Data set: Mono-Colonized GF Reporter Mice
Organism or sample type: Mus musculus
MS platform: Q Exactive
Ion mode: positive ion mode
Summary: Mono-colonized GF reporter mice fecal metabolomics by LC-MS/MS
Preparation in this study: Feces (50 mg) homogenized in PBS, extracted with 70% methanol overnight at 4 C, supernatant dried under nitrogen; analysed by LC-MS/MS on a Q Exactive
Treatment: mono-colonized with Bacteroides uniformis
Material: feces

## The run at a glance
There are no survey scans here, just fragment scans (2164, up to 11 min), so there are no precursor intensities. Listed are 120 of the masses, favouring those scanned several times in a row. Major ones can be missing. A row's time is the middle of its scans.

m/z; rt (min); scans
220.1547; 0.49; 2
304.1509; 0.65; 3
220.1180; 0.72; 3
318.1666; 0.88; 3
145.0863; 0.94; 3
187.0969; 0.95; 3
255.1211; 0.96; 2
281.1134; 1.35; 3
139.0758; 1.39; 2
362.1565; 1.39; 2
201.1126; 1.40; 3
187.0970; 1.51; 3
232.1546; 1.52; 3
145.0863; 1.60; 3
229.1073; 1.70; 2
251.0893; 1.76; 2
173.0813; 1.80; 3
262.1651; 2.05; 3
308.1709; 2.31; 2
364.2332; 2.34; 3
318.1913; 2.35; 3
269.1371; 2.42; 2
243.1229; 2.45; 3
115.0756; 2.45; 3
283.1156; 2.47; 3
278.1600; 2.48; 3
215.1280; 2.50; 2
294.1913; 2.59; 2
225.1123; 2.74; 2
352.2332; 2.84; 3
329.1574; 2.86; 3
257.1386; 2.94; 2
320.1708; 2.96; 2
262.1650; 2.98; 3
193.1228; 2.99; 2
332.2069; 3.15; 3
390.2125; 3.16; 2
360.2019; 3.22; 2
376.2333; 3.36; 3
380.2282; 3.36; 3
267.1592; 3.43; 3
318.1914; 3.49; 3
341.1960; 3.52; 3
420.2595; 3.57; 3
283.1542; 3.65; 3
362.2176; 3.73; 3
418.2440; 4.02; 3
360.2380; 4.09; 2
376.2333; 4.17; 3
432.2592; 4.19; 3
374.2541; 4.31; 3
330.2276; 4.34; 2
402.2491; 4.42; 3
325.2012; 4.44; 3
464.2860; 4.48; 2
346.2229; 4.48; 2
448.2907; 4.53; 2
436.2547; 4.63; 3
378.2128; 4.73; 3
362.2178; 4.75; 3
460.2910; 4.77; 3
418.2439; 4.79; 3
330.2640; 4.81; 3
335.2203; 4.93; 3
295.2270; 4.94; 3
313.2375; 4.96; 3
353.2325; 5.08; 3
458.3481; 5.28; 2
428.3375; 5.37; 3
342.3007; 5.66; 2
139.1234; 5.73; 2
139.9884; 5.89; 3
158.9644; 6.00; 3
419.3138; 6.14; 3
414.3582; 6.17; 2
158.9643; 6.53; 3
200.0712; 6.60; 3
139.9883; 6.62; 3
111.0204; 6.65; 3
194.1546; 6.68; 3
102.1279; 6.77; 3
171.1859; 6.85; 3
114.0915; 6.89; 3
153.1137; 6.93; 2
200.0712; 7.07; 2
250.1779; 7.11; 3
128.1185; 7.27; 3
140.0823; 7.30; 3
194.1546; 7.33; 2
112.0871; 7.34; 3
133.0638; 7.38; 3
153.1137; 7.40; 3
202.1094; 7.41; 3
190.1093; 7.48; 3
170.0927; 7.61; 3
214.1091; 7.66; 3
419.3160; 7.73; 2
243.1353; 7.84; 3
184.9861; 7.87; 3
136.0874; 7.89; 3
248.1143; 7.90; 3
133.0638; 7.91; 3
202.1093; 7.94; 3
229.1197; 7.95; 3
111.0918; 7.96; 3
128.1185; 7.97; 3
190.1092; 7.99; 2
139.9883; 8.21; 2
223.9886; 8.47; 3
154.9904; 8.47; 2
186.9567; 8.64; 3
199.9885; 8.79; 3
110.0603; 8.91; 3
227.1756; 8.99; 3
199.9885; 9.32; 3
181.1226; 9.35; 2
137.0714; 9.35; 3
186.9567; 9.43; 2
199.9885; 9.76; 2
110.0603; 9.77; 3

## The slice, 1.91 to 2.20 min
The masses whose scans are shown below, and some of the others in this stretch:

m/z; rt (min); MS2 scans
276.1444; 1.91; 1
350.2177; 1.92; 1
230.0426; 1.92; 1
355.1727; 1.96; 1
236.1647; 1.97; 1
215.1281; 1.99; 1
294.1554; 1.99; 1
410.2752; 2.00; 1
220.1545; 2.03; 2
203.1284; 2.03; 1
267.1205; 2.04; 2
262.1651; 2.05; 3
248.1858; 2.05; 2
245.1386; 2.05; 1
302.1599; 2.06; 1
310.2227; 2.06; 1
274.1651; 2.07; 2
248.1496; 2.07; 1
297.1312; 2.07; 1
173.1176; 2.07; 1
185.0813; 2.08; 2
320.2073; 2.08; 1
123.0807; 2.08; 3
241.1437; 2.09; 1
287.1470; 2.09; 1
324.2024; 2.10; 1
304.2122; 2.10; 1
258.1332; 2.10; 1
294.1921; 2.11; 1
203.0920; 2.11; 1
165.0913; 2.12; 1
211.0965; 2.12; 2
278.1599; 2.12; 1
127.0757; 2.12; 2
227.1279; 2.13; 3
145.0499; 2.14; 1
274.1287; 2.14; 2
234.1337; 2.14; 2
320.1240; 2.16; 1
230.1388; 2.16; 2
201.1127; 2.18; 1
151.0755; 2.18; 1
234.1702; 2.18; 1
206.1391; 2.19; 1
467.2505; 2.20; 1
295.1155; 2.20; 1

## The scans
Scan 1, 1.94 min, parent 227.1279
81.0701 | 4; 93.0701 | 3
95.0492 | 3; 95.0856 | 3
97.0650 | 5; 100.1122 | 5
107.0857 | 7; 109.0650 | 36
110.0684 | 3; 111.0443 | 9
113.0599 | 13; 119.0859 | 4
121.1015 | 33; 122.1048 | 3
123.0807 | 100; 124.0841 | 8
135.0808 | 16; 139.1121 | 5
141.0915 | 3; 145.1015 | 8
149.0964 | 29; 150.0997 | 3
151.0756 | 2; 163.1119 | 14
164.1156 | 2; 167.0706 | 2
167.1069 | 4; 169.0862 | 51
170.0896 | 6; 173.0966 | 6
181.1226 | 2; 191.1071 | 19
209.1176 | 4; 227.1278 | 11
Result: Composition C12H19O4+; not identified further.
Peak formulas, by exact mass:
- 97.0650 C6H9O+ loss of C6H10O3
- 107.0857 C8H11+ loss of C4H8O4
- 109.0650 C7H9O+ loss of C5H10O3
- 111.0443 C6H7O2+ loss of C6H12O2
- 113.0599 C6H9O2+ loss of C6H10O2
- 119.0859 C9H11+ loss of C3H8O4
- 135.0808 C9H11O+ loss of C3H8O3
- 139.1121 C9H15O+ loss of C3H4O3
- 145.1015 C11H13+
- 149.0964 C10H13O+ loss of C2H6O3
- 163.1119 C11H15O+ loss of CH2O2 + H2O
- 169.0862 C9H13O3+ loss of C3H6O
- 173.0966 C12H13O+ loss of 3 H2O
- 191.1071 C12H15O2+ loss of 2 H2O
- 227.1278 C12H19O4+ precursor

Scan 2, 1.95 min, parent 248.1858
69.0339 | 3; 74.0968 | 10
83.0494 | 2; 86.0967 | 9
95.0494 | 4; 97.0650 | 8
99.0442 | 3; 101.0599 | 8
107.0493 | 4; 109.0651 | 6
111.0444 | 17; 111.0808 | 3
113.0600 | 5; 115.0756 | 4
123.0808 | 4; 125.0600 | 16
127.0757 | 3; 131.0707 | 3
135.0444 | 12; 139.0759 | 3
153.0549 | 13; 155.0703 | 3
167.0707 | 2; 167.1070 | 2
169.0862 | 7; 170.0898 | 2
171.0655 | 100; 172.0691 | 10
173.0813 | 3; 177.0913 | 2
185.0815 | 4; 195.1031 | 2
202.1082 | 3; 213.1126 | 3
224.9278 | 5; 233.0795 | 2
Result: Tentative composition C12H26NO4+. The call may need more than this one scan. Some main peaks are unassigned, so the spectrum may be mixed.

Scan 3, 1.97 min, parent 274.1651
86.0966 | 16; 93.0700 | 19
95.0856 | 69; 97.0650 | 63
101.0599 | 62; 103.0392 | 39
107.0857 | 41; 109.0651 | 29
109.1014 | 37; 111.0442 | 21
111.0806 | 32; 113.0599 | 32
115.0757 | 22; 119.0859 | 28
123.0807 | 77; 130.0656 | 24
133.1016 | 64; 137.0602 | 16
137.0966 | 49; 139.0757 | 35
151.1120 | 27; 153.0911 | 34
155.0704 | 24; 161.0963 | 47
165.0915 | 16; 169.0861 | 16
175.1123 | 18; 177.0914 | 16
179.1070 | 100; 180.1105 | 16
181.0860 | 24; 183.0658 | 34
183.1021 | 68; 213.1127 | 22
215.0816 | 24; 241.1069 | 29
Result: Composition C13H24NO5+; not identified further.
Peak formulas, by exact mass:
- 93.0700 C7H9+ loss of C6H15NO5
- 95.0856 C7H11+ loss of C6H13NO5
- 97.0650 C6H9O+ loss of C7H15NO4
- 101.0599 C5H9O2+ loss of C8H15NO3
- 103.0392 C4H7O3+ loss of C9H17NO2
- 107.0857 C8H11+ loss of C5H13NO5
- 109.0651 C7H9O+ loss of C6H15NO4
- 109.1014 C8H13+ loss of C5H11NO5
- 111.0442 C6H7O2+ loss of C7H17NO3
- 111.0806 C7H11O+ loss of C6H13NO4
- 113.0599 C6H9O2+ loss of C7H15NO3
- 115.0757 C6H11O2+ loss of C7H13NO3
- 119.0859 C9H11+
- 133.1016 C10H13+
- 137.0602 C8H9O2+
- 139.0757 C8H11O2+ loss of C5H13NO3
- 151.1120 C10H15O+ loss of C3H9NO4
- 153.0911 C9H13O2+ loss of C4H11NO3
- 155.0704 C8H11O3+ loss of C5H13NO2
- 161.0963 C11H13O+
- 165.0915 C10H13O2+
- 169.0861 C9H13O3+ loss of C4H11NO2
- 175.1123 C12H15O+
- 177.0914 C11H13O2+
- 179.1070 C11H15O2+
- 181.0860 C10H13O3+
- 183.1021 C10H15O3+ loss of C3H9NO2
- 213.1127 C11H17O4+ loss of C2H7NO

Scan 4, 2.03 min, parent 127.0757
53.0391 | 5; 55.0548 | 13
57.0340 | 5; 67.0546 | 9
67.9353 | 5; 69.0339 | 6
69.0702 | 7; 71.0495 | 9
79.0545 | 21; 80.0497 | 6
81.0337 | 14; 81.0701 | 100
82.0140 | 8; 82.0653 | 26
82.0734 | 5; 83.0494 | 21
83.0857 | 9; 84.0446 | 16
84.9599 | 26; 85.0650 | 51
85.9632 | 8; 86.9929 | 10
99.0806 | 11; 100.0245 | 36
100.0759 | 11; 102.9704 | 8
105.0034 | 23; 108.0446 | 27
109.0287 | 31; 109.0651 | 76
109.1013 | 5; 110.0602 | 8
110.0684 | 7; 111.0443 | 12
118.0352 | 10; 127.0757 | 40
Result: Ion C7H11O2+, likely [M+H]+ of C7H10O2; structure open.
Peak formulas, by exact mass:
- 53.0391 C4H5+ loss of C3H6O2
- 55.0548 C4H7+ loss of C3H4O2
- 57.0340 C3H5O+ loss of C4H6O
- 67.0546 C5H7+ loss of C2H4O2
- 69.0339 C4H5O+ loss of C3H6O
- 69.0702 C5H9+ loss of C2H2O2
- 71.0495 C4H7O+ loss of C3H4O
- 79.0545 C6H7+ loss of CH4O2
- 81.0337 C5H5O+ loss of C2H6O
- 81.0701 C6H9+ loss of CH2O2
- 83.0494 C5H7O+ loss of C2H4O
- 83.0857 C6H11+ loss of CO2
- 85.0650 C5H9O+ loss of C2H2O
- 99.0806 C6H11O+ loss of CO
- 109.0651 C7H9O+ loss of H2O
- 111.0443 C6H7O2+ loss of CH4
- 127.0757 C7H11O2+ precursor

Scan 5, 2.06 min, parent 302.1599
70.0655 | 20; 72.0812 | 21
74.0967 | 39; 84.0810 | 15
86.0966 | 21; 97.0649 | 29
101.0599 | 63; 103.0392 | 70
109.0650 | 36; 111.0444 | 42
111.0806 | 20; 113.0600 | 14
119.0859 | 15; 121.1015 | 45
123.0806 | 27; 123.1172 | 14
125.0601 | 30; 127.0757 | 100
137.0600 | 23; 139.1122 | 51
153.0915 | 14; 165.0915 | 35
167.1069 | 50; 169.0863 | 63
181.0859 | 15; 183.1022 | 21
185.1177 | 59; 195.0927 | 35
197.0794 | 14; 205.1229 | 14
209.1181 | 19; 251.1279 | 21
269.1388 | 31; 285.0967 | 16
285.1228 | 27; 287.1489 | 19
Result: Tentative composition C14H24NO6+.
Peak formulas, by exact mass:
- 97.0649 C6H9O+
- 101.0599 C5H9O2+
- 103.0392 C4H7O3+ loss of C10H17NO3
- 109.0650 C7H9O+ loss of C7H15NO5
- 111.0444 C6H7O2+ loss of C8H17NO4
- 111.0806 C7H11O+ loss of C7H13NO5
- 113.0600 C6H9O2+ loss of C8H15NO4
- 119.0859 C9H11+ loss of C5H13NO6
- 123.1172 C9H15+ loss of C5H9NO6
- 125.0601 C7H9O2+ loss of C7H15NO4
- 127.0757 C7H11O2+ loss of C7H13NO4
- 137.0600 C8H9O2+ loss of C6H15NO4
- 139.1122 C9H15O+ loss of C5H9NO5
- 153.0915 C9H13O2+ loss of C5H11NO4
- 165.0915 C10H13O2+ loss of C4H11NO4
- 167.1069 C10H15O2+ loss of C4H9NO4
- 169.0863 C9H13O3+ loss of C5H11NO3
- 181.0859 C10H13O3+ loss of C4H11NO3
- 183.1022 C10H15O3+ loss of C4H9NO3
- 185.1177 C10H17O3+ loss of C4H7NO3
- 205.1229 C13H17O2+
- 209.1181 C12H17O3+ loss of C2H7NO3

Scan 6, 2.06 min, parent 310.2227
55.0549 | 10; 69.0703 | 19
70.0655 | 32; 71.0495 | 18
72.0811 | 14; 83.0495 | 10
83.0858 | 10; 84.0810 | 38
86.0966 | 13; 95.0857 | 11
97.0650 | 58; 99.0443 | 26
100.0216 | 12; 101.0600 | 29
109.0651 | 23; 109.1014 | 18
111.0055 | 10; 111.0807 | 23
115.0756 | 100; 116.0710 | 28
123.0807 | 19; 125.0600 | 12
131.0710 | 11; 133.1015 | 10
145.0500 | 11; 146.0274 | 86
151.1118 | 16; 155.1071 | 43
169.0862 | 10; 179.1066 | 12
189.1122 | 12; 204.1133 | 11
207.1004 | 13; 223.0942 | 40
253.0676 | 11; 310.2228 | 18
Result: Tentative composition C14H32NO6+.
Peak formulas, by exact mass:
- 55.0549 C4H7+
- 69.0703 C5H9+
- 71.0495 C4H7O+
- 83.0495 C5H7O+
- 83.0858 C6H11+
- 95.0857 C7H11+
- 97.0650 C6H9O+
- 99.0443 C5H7O2+
- 101.0600 C5H9O2+
- 109.0651 C7H9O+
- 109.1014 C8H13+
- 111.0807 C7H11O+
- 115.0756 C6H11O2+
- 125.0600 C7H9O2+
- 131.0710 C6H11O3+
- 133.1015 C10H13+
- 145.0500 C6H9O4+
- 151.1118 C10H15O+
- 155.1071 C9H15O2+
- 169.0862 C9H13O3+
- 179.1066 C11H15O2+
- 310.2228 C14H32NO6+ precursor

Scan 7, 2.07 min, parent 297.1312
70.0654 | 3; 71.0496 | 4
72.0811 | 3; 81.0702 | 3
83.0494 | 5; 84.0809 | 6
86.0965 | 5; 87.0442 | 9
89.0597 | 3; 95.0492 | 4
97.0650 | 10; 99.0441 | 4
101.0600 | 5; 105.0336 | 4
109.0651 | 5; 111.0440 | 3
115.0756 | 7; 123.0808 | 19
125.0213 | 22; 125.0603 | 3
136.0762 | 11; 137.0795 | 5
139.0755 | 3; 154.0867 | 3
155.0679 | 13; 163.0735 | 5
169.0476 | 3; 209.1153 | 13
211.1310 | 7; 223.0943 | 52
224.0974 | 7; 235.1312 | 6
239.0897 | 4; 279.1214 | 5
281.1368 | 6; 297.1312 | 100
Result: Neutral losses: C3H2O3 to 211.1310. Low-mass fragments fit 154.0867 C8H12NO2+, 136.0762 C8H10NO+, 125.0603 C7H9O2+, 115.0756 C6H11O2+, 109.0651 C7H9O+, 101.0600 C5H9O2+, 99.0441 C5H7O2+, 97.0650 C6H9O+, 95.0492 C6H7O+, 89.0597 C4H9O2+, 87.0442 C4H7O2+, 86.0965 C5H12N+, 84.0809 C5H10N+, 83.0494 C5H7O+, 81.0702 C6H9+, 72.0811 C4H10N+, 71.0496 C4H7O+, 70.0654 C4H8N+. Often a marker: 136.0762 (tyrosine immonium); isomers are possible.

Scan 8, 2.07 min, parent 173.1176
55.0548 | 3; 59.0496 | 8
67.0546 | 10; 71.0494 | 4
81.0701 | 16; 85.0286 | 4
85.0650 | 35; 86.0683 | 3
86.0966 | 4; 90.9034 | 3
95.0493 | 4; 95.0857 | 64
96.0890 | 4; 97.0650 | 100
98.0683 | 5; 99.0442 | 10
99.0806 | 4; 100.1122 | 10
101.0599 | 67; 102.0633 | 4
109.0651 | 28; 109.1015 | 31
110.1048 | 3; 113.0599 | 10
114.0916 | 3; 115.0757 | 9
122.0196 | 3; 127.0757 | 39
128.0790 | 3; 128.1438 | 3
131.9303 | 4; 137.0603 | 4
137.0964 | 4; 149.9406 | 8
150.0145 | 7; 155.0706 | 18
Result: Ion C9H17O3+, likely [M+H]+ of C9H16O3; structure open.
Peak formulas, by exact mass:
- 59.0496 C3H7O+ loss of C6H10O2
- 67.0546 C5H7+ loss of C4H10O3
- 71.0494 C4H7O+ loss of C5H10O2
- 81.0701 C6H9+ loss of C3H8O3
- 85.0650 C5H9O+ loss of C4H8O2
- 95.0857 C7H11+ loss of C2H6O3
- 97.0650 C6H9O+ loss of C3H8O2
- 99.0442 C5H7O2+ loss of C4H10O
- 101.0599 C5H9O2+ loss of C4H8O
- 109.0651 C7H9O+
- 109.1015 C8H13+ loss of CH2O2 + H2O
- 113.0599 C6H9O2+ loss of C3H8O
- 115.0757 C6H11O2+ loss of C3H6O
- 127.0757 C7H11O2+ loss of C2H6O

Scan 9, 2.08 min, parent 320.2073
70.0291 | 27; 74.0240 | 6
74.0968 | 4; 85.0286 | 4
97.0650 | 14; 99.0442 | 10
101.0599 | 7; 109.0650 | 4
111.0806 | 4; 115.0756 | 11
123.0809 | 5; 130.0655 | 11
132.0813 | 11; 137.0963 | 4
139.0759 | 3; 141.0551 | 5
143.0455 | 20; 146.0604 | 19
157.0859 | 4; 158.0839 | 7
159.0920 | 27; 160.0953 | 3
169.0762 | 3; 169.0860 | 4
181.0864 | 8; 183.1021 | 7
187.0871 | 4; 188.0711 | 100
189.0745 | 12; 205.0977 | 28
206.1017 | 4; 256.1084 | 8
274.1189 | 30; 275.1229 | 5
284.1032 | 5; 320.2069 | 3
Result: Tentative composition C15H30NO6+. The call may need more than this one scan. Some main peaks are unassigned, so the spectrum may be mixed.

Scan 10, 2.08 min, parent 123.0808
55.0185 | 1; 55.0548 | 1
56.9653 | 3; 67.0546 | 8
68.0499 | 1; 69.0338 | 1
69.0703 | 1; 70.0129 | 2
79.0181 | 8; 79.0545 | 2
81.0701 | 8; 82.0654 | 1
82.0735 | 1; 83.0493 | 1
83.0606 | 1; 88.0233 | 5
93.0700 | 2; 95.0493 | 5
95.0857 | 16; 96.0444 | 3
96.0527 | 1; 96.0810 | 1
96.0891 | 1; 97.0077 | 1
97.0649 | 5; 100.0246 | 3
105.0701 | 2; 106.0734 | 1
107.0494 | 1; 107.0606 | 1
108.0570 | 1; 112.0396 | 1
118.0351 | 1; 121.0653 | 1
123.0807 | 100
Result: Ion C8H11O+, likely [M+H]+ of C8H10O; structure open.
Peak formulas, by exact mass:
- 55.0548 C4H7+ loss of C4H4O
- 67.0546 C5H7+ loss of C3H4O
- 79.0181 C5H3O+ loss of C3H8
- 79.0545 C6H7+ loss of C2H4O
- 81.0701 C6H9+ loss of C2H2O
- 83.0493 C5H7O+ loss of C3H4
- 93.0700 C7H9+ loss of CH2O
- 95.0493 C6H7O+ loss of C2H4
- 95.0857 C7H11+ loss of CO
- 97.0649 C6H9O+ loss of C2H2
- 105.0701 C8H9+ loss of H2O
- 107.0494 C7H7O+ loss of CH4

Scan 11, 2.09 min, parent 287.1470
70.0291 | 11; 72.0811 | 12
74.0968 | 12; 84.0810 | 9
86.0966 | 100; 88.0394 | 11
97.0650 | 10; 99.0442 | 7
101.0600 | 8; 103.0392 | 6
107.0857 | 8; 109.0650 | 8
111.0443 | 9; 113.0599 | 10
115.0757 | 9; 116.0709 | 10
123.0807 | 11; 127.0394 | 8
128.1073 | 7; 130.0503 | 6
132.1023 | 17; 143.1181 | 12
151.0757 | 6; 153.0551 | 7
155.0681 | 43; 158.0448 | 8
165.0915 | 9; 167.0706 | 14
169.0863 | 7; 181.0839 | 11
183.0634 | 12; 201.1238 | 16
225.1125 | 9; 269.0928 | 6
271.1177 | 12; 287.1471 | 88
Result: Low-mass fragments fit 143.1181 C7H15N2O+, 132.1023 C6H14NO2+, 128.1073 C7H14NO+, 116.0709 C5H10NO2+, 115.0757 C6H11O2+, 109.0650 C7H9O+, 107.0857 C8H11+, 103.0392 C4H7O3+, 101.0600 C5H9O2+, 97.0650 C6H9O+, 88.0394 C3H6NO2+, 86.0966 C5H12N+, 84.0810 C5H10N+, 74.0968 C4H12N+, 72.0811 C4H10N+, 70.0291 C3H4NO+. Often a marker: 86.0966 (leucine or isoleucine immonium); isomers are possible. Tentative formulas, best first: C10H19N6O4+ 0.17.

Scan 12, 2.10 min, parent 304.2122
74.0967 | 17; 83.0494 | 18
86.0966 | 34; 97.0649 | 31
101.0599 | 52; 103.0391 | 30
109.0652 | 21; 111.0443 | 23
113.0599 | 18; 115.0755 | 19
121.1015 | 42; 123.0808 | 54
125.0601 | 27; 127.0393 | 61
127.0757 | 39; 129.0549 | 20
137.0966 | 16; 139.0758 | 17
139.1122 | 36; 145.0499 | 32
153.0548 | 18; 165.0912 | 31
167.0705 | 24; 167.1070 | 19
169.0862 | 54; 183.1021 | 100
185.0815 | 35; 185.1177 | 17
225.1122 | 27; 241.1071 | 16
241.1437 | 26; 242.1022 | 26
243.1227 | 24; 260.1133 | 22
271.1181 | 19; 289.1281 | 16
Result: Tentative composition C15H30NO5+. Another ion of the same compound would help confirm this.
Peak formulas, by exact mass:
- 74.0967 C4H12N+
- 83.0494 C5H7O+
- 86.0966 C5H12N+
- 97.0649 C6H9O+
- 101.0599 C5H9O2+
- 103.0391 C4H7O3+
- 109.0652 C7H9O+
- 111.0443 C6H7O2+
- 113.0599 C6H9O2+ loss of C9H21NO3
- 115.0755 C6H11O2+ loss of C9H19NO3
- 125.0601 C7H9O2+
- 127.0393 C6H7O3+
- 127.0757 C7H11O2+ loss of C8H19NO3
- 129.0549 C6H9O3+ loss of C9H21NO2
- 139.0758 C8H11O2+
- 139.1122 C9H15O+ loss of C6H15NO4
- 145.0499 C6H9O4+ loss of C9H21NO
- 153.0548 C8H9O3+
- 165.0912 C10H13O2+
- 167.0705 C9H11O3+
- 167.1070 C10H15O2+
- 185.1177 C10H17O3+ loss of C5H13NO2
- 241.1437 C13H21O4+

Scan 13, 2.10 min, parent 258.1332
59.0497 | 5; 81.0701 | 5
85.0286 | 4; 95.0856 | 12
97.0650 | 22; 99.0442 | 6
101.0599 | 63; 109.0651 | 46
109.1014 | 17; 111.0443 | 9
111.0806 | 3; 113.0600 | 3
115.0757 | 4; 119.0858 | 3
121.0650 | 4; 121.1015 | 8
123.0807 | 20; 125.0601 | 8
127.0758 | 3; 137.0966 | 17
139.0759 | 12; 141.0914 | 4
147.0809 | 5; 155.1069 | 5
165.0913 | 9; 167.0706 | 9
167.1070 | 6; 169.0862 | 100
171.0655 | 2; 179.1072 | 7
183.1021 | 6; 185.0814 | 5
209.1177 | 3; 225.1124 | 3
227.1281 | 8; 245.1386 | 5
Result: Tentative composition C12H20NO5+.
Peak formulas, by exact mass:
- 59.0497 C3H7O+ loss of C9H13NO4
- 81.0701 C6H9+ loss of C6H11NO5
- 95.0856 C7H11+ loss of C5H9NO5
- 97.0650 C6H9O+ loss of C6H11NO4
- 99.0442 C5H7O2+ loss of C7H13NO3
- 101.0599 C5H9O2+ loss of C7H11NO3
- 109.0651 C7H9O+ loss of C5H11NO4
- 109.1014 C8H13+ loss of C4H7NO5
- 111.0443 C6H7O2+ loss of C6H13NO3
- 125.0601 C7H9O2+ loss of C5H11NO3
- 139.0759 C8H11O2+ loss of C4H9NO3
- 141.0914 C8H13O2+ loss of C4H7NO3
- 147.0809 C10H11O+
- 155.1069 C9H15O2+ loss of C3H5NO3
- 165.0913 C10H13O2+ loss of C2H7NO3
- 167.0706 C9H11O3+ loss of C3H9NO2
- 167.1070 C10H15O2+ loss of C2H5NO3
- 169.0862 C9H13O3+ loss of C3H7NO2
- 179.1072 C11H15O2+ loss of CH5NO3
- 183.1021 C10H15O3+ loss of C2H5NO2
- 185.0814 C9H13O4+ loss of C3H7NO

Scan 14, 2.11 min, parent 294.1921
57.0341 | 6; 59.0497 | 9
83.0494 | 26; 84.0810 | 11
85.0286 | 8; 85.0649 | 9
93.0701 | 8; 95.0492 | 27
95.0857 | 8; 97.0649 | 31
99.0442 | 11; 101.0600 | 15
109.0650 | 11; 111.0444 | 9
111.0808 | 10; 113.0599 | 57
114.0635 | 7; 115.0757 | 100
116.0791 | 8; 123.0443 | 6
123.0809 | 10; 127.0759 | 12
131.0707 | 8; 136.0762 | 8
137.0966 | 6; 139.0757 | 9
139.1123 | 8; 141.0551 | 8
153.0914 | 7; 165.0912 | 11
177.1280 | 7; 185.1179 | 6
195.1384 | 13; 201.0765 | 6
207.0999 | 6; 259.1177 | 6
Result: Tentative composition C13H28NO6+.
Peak formulas, by exact mass:
- 57.0341 C3H5O+
- 59.0497 C3H7O+
- 83.0494 C5H7O+
- 85.0286 C4H5O2+
- 85.0649 C5H9O+
- 93.0701 C7H9+
- 95.0492 C6H7O+
- 95.0857 C7H11+
- 97.0649 C6H9O+
- 99.0442 C5H7O2+
- 101.0600 C5H9O2+ loss of C8H19NO4
- 109.0650 C7H9O+
- 111.0444 C6H7O2+
- 111.0808 C7H11O+
- 113.0599 C6H9O2+
- 115.0757 C6H11O2+ loss of C7H17NO4
- 123.0443 C7H7O2+
- 127.0759 C7H11O2+
- 131.0707 C6H11O3+ loss of C7H17NO3
- 139.0757 C8H11O2+
- 139.1123 C9H15O+
- 141.0551 C7H9O3+
- 153.0914 C9H13O2+
- 165.0912 C10H13O2+
- 177.1280 C12H17O+
- 185.1179 C10H17O3+
- 195.1384 C12H19O2+

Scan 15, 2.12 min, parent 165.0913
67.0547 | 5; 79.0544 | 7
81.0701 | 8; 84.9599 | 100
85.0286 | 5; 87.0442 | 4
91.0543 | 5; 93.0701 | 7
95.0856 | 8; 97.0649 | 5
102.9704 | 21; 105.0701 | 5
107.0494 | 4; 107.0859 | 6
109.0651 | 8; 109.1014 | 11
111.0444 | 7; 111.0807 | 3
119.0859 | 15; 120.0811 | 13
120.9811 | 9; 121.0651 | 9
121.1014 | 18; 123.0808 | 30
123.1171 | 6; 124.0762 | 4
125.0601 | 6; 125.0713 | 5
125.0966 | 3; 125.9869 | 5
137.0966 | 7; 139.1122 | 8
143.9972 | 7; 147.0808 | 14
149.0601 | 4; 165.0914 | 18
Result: Neutral losses: H2O to 147.0808, CH2O2 to 119.0859. Low-mass fragments fit 125.0601 C7H9O2+, 121.0651 C8H9O+, 120.0811 C8H10N+, 119.0859 C9H11+, 111.0444 C6H7O2+, 109.1014 C8H13+, 109.0651 C7H9O+, 107.0859 C8H11+, 95.0856 C7H11+, 93.0701 C7H9+, 85.0286 C4H5O2+, 81.0701 C6H9+, 79.0544 C6H7+.

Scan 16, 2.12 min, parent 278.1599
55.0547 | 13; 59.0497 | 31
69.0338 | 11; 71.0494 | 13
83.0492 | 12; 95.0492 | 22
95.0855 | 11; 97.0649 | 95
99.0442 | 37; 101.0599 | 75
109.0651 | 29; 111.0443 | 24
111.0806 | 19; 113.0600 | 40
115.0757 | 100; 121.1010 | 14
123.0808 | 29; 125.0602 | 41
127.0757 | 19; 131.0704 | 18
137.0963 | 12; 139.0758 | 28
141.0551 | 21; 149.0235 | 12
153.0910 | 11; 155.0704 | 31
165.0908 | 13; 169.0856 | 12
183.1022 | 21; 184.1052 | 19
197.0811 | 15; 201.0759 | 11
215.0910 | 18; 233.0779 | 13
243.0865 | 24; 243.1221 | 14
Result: Tentative composition C12H24NO6+.
Peak formulas, by exact mass:
- 55.0547 C4H7+
- 59.0497 C3H7O+
- 69.0338 C4H5O+
- 71.0494 C4H7O+
- 83.0492 C5H7O+ loss of C7H17NO5
- 95.0492 C6H7O+
- 95.0855 C7H11+ loss of C5H13NO6
- 97.0649 C6H9O+ loss of C6H15NO5
- 99.0442 C5H7O2+ loss of C7H17NO4
- 101.0599 C5H9O2+ loss of C7H15NO4
- 109.0651 C7H9O+
- 111.0443 C6H7O2+
- 111.0806 C7H11O+ loss of C5H13NO5
- 113.0600 C6H9O2+ loss of C6H15NO4
- 115.0757 C6H11O2+ loss of C6H13NO4
- 125.0602 C7H9O2+
- 127.0757 C7H11O2+ loss of C5H13NO4
- 131.0704 C6H11O3+ loss of C6H13NO3
- 139.0758 C8H11O2+
- 141.0551 C7H9O3+
- 149.0235 C8H5O3+
- 153.0910 C9H13O2+
- 165.0908 C10H13O2+
- 169.0856 C9H13O3+
- 183.1022 C10H15O3+
- 197.0811 C10H13O4+
- 201.0759 C9H13O5+
- 215.0910 C10H15O5+
- 243.1221 C12H19O5+ loss of H2O + NH3
Possible structures for C12H20O6 [M+NH4]+ (probability):
- COC1OC(C)C2OC(C)(C)OC2C1OC(C)=O 12%
- something else 88%

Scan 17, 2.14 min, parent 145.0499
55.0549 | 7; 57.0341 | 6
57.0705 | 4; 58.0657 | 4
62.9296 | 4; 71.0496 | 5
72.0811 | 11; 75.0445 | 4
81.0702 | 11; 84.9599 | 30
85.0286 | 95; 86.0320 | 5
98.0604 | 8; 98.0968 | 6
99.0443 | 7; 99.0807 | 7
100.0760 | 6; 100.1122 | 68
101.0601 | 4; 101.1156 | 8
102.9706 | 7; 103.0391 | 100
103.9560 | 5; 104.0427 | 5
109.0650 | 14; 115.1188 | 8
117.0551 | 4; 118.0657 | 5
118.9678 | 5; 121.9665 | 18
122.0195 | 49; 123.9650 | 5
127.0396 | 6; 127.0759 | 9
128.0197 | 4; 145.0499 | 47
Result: Tentative composition C6H9O4+.

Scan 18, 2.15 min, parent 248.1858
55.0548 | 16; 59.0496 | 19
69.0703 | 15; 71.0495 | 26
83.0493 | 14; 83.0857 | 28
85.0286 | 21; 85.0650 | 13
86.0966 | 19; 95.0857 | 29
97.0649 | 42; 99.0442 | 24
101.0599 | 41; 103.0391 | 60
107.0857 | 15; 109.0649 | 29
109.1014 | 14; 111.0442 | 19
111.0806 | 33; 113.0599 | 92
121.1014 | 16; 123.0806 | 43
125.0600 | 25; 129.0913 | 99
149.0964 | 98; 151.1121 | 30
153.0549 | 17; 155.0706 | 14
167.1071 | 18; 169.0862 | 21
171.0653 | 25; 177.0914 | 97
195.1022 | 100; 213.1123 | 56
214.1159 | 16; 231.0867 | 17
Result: Low-mass fragments fit 129.0913 C7H13O2+, 103.0391 C4H7O3+, 101.0599 C5H9O2+, 86.0966 C5H12N+, 85.0650 C5H9O+, 83.0857 C6H11+, 71.0495 C4H7O+, 69.0703 C5H9+, 59.0496 C3H7O+, 55.0548 C4H7+. Often a marker: 86.0966 (leucine or isoleucine immonium); isomers are possible.

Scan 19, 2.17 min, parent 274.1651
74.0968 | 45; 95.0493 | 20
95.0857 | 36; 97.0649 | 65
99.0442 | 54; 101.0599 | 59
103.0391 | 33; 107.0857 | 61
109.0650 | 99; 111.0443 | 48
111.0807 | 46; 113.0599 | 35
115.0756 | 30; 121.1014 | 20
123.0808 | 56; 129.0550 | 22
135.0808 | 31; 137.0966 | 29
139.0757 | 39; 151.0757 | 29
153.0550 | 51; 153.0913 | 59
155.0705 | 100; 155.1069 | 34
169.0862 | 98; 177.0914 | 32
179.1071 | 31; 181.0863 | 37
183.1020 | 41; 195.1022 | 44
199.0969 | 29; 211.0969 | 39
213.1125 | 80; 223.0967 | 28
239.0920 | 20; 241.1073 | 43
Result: Tentative composition C13H24NO5+.
Peak formulas, by exact mass:
- 95.0493 C6H7O+ loss of C7H17NO4
- 95.0857 C7H11+ loss of C6H13NO5
- 97.0649 C6H9O+ loss of C7H15NO4
- 99.0442 C5H7O2+ loss of C8H17NO3
- 101.0599 C5H9O2+ loss of C8H15NO3
- 103.0391 C4H7O3+ loss of C9H17NO2
- 107.0857 C8H11+ loss of C5H13NO5
- 109.0650 C7H9O+ loss of C6H15NO4
- 111.0443 C6H7O2+ loss of C7H17NO3
- 111.0807 C7H11O+ loss of C6H13NO4
- 113.0599 C6H9O2+ loss of C7H15NO3
- 115.0756 C6H11O2+ loss of C7H13NO3
- 129.0550 C6H9O3+ loss of C7H15NO2
- 135.0808 C9H11O+
- 139.0757 C8H11O2+ loss of C5H13NO3
- 153.0913 C9H13O2+ loss of C4H11NO3
- 155.0705 C8H11O3+ loss of C5H13NO2
- 155.1069 C9H15O2+ loss of C4H9NO3
- 169.0862 C9H13O3+ loss of C4H11NO2
- 177.0914 C11H13O2+
- 179.1071 C11H15O2+
- 181.0863 C10H13O3+
- 183.1020 C10H15O3+ loss of C3H9NO2
- 195.1022 C11H15O3+
- 199.0969 C10H15O4+ loss of C3H9NO
- 211.0969 C11H15O4+
- 213.1125 C11H17O4+ loss of C2H7NO

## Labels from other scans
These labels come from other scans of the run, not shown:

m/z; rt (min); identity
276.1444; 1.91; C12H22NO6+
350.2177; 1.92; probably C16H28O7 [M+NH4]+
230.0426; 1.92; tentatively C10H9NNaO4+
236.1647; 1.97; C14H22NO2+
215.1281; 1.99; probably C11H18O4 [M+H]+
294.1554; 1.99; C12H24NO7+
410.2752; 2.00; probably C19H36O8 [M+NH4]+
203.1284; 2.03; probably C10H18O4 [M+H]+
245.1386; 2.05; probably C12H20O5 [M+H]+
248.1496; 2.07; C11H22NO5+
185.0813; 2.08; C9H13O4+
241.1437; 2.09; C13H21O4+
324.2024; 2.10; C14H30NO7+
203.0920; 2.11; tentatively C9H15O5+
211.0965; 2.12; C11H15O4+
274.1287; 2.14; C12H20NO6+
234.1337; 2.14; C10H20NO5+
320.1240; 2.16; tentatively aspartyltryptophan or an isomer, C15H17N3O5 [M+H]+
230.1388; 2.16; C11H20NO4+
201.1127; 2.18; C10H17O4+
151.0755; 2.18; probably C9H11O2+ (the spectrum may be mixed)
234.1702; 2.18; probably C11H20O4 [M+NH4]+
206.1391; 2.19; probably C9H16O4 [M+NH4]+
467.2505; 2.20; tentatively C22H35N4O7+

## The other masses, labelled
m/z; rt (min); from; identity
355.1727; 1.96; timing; probably [M+Na]+ of the molecule that gives 350.2177 (C16H28O7)
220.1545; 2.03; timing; probably [M+NH4]+ of the molecule that gives 203.1284 (C10H18O4)
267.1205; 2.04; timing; probably [M+Na]+ of the molecule that gives 245.1386 (C12H20O5)
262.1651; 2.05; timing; probably [M+NH4]+ of the molecule that gives 245.1386 (C12H20O5)
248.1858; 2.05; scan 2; tentatively C12H26NO4+ (the spectrum may be mixed)
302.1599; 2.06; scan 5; tentatively C14H24NO6+
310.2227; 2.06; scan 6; tentatively C14H32NO6+
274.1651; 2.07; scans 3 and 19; C13H24NO5+
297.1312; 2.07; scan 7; unknown
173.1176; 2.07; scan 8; probably C9H16O3 [M+H]+
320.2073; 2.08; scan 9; tentatively C15H30NO6+ (the spectrum may be mixed), in a PEG-type series, so probably a contaminant
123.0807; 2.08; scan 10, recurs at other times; probably C8H10O [M+H]+ (perhaps background, or a peak's tail)
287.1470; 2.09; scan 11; unknown
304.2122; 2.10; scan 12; tentatively C15H30NO5+
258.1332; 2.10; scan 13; tentatively C12H20NO5+
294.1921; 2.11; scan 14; tentatively C13H28NO6+
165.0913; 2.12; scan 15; unknown
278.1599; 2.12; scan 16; tentatively C12H24NO6+
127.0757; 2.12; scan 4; probably C7H10O2 [M+H]+
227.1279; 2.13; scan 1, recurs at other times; C12H19O4+ (perhaps background, or a peak's tail)
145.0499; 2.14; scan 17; tentatively C6H9O4+
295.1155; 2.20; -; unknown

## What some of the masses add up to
- At 1.92 min, 2 masses probably come from one molecule, C16H28O7: 350.2177 [M+NH4]+ and 355.1727 [M+Na]+.
- At 2.03 min, 2 masses probably come from one molecule, C10H18O4: 203.1284 [M+H]+ and 220.1545 [M+NH4]+.
- At 2.05 min, 3 masses probably come from one molecule, C12H20O5: 245.1386 [M+H]+, 267.1205 [M+Na]+ and 262.1651 [M+NH4]+.